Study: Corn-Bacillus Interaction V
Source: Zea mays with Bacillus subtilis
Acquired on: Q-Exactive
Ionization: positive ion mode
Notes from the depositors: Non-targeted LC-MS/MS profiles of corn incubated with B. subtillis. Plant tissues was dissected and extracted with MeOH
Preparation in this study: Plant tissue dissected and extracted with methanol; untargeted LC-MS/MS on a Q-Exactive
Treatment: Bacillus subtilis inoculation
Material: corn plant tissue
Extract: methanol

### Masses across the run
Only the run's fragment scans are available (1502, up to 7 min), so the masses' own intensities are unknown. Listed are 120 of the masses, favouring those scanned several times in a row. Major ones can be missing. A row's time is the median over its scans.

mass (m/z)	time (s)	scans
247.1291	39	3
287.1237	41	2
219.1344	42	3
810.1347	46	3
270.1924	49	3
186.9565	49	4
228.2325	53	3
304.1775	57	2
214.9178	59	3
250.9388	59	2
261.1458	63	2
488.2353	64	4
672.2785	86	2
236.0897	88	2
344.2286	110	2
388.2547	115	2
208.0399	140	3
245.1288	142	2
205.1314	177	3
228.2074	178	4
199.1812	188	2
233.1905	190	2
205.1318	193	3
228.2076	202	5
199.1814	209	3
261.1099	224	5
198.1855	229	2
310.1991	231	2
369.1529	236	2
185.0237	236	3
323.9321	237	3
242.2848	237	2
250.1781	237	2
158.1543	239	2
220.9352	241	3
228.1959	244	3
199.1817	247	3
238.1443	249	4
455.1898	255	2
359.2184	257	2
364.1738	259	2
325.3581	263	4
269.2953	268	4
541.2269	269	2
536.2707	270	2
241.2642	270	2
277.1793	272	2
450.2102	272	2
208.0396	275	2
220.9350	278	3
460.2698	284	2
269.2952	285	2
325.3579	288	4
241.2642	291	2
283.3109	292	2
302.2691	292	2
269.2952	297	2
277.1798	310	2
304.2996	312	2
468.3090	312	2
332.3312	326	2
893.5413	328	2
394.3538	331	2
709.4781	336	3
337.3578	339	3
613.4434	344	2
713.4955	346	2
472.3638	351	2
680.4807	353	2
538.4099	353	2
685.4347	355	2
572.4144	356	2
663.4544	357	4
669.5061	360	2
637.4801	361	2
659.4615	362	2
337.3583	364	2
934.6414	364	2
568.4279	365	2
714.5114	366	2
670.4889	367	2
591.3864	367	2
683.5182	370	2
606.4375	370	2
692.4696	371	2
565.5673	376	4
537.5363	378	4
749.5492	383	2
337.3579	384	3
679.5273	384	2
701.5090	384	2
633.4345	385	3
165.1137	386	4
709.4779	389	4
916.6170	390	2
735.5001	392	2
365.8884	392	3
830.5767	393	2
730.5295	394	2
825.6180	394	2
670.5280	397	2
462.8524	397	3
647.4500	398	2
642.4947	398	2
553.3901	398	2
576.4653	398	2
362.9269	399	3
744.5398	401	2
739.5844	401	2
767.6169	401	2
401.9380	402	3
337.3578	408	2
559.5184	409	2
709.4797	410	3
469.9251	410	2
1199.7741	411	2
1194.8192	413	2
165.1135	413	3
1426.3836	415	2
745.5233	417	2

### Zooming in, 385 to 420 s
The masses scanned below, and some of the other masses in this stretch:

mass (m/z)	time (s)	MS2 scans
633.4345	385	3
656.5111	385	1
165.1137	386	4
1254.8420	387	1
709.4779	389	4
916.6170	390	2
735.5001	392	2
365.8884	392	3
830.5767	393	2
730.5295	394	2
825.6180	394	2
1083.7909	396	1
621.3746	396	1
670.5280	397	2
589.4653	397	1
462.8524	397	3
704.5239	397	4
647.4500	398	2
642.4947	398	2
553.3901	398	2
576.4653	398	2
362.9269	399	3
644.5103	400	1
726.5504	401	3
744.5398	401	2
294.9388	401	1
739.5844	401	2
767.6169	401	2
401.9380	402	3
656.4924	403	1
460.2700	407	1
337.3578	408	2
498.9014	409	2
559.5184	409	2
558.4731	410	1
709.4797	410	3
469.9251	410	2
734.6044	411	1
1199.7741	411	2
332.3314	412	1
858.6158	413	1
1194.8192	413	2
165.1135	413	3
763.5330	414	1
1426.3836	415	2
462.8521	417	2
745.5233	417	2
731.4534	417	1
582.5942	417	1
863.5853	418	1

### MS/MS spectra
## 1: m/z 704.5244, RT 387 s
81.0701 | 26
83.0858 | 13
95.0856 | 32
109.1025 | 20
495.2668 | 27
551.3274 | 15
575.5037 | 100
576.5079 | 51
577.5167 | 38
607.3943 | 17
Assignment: The ion is C38H75NO8P+. Class: Glycerophospholipids.
Assigned peaks: 81.0701: C6H9+; 83.0858: C6H11+; 95.0856: C7H11+; 575.5037: C37H67O4+; 577.5167: C37H69O4+ (CH6NO4P lost)

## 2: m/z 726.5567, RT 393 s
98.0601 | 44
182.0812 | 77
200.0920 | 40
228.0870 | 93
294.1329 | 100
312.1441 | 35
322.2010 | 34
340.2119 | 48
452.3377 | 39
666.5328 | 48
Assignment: Precursor loses C2H4O2 to 666.5328. By mass alone: 98.0601 C5H8NO+.

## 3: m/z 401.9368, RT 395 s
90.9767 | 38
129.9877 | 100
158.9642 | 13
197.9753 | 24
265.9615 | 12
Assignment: Likely inorganic or metal-containing ion.

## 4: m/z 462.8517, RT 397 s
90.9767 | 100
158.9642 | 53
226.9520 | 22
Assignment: Probably not a sample metabolite as such: salt cluster ion, C4H8O10Cl2Na6K+.

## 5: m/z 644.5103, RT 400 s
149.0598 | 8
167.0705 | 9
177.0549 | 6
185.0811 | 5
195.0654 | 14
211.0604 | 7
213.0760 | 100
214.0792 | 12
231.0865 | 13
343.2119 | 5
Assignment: Ion C36H70NO8+, likely [M+NH4]+ of C36H66O8; structure open.
Assigned peaks: 149.0598: C9H9O2+; 167.0705: C9H11O3+; 177.0549: C10H9O3+; 185.0811: C9H13O4+; 195.0654: C10H11O4+; 211.0604: C10H11O5+; 213.0760: C10H13O5+; 231.0865: C10H15O6+; 343.2119: C18H31O6+

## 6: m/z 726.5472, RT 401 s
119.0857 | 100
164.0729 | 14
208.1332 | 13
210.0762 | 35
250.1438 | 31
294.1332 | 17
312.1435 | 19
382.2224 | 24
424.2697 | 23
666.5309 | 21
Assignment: By mass alone: 119.0857 C9H11+.

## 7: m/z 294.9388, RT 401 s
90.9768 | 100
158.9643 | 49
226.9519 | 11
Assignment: Likely salt cluster ion.

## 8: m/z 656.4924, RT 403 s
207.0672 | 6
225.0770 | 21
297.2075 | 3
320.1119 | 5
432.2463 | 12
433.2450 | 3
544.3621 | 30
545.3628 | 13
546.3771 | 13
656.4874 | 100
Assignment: Unassigned.

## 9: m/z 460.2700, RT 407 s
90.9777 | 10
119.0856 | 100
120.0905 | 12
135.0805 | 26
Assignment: By mass alone: 135.0805 C9H11O+, 119.0856 C9H11+.

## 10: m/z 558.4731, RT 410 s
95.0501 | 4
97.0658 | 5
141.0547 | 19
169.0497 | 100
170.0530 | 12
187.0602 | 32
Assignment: Ion C32H64NO6+, likely [M+NH4]+ of C32H60O6; structure open.
Assigned peaks: 95.0501: C6H7O+; 141.0547: C7H9O3+; 169.0497: C8H9O4+; 187.0602: C8H11O5+

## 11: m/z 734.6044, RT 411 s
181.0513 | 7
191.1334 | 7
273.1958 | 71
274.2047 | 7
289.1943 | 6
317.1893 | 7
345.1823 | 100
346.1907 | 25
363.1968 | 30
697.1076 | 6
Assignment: Tentative formulas, best first: C43H80N3O6+ 0.08.

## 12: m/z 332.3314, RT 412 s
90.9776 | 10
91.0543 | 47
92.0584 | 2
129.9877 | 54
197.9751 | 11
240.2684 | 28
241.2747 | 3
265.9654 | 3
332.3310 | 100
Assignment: Likely Benzyl-dimethyl-tetradecylammonium, CCCCCCCCCCCCCC[N+](C)(C)Cc1ccccc1 or a close isomer (C23H42N, [M]+).

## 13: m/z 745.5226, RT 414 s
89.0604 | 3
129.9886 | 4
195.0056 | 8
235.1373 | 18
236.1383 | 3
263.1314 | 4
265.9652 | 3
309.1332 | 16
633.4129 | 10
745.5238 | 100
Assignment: By mass alone: 89.0604 C4H9O2+.

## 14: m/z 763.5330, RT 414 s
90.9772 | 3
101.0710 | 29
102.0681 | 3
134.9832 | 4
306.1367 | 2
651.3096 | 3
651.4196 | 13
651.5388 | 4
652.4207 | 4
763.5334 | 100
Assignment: Tentative composition C40H77NO10P+. The selected precursor is its M+1 isotope peak.

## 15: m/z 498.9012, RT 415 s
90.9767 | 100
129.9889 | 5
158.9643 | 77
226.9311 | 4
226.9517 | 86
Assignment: Likely salt cluster ion.

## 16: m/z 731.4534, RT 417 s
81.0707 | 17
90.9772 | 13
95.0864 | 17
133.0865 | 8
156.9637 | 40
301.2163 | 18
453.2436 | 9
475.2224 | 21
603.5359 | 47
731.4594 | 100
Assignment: By mass alone: 133.0865 C6H13O3+.

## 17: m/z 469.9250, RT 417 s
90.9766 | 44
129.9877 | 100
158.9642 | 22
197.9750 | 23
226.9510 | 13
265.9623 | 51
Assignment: Likely inorganic or metal-containing ion.

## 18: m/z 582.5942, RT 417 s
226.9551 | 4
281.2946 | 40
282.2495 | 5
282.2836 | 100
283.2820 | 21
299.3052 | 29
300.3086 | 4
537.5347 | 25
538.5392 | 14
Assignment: Tentative composition C36H76N3O2+. Much of the strong signal is not assigned to this ion.

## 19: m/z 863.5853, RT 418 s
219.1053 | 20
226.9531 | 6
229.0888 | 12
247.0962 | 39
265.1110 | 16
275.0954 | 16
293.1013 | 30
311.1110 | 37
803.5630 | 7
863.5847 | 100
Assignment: Precursor loses C2H4O2 to 803.5630.

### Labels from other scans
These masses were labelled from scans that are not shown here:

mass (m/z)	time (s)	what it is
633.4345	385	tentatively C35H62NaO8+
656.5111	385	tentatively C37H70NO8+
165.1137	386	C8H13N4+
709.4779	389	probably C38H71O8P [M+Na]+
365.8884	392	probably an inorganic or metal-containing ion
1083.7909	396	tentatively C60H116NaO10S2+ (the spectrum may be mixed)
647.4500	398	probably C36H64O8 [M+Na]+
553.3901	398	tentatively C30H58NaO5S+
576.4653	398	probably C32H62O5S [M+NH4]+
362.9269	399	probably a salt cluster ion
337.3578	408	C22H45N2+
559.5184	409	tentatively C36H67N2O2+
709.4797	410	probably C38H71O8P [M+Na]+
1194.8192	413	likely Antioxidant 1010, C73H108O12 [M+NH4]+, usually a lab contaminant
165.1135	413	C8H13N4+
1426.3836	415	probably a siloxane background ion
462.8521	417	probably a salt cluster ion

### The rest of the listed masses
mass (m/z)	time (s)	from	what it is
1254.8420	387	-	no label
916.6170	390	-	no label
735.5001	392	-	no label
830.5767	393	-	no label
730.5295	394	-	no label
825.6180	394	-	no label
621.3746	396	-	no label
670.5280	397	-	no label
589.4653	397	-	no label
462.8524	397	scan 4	probably a salt cluster ion
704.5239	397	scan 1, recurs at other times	C38H75NO8P+ (perhaps background, or a peak's tail)
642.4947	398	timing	probably [M+NH4]+ of the molecule that gives 647.4500 (C36H64O8)
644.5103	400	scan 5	probably C36H66O8 [M+NH4]+
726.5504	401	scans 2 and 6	no label
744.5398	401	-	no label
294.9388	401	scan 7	probably a salt cluster ion
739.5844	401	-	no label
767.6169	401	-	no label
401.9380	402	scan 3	probably an inorganic or metal-containing ion
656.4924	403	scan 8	no label
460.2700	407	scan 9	no label
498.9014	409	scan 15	probably a salt cluster ion
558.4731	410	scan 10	probably C32H60O6 [M+NH4]+
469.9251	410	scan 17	probably an inorganic or metal-containing ion
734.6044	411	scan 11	no label
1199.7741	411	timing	probably [M+Na]+ of the molecule that gives 1194.8192 (likely Antioxidant 1010), usually a lab contaminant
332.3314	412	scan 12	likely Benzyl-dimethyl-tetradecylammonium or an isomer, C23H42N [M]+, usually a lab contaminant
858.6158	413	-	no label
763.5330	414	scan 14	perhaps an isotope peak of C40H77NO10P+
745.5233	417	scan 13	no label
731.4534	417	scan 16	no label
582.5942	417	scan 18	tentatively C36H76N3O2+ (the spectrum may be mixed)
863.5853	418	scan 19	no label

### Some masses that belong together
- At 398 s, 2 masses probably come from one molecule, C36H64O8: 647.4500 [M+Na]+ and 642.4947 [M+NH4]+.
- At 413 s, 2 masses probably come from one molecule, likely Antioxidant 1010 (C73H108O12), usually a lab contaminant: 1194.8192 [M+NH4]+ and 1199.7741 [M+Na]+.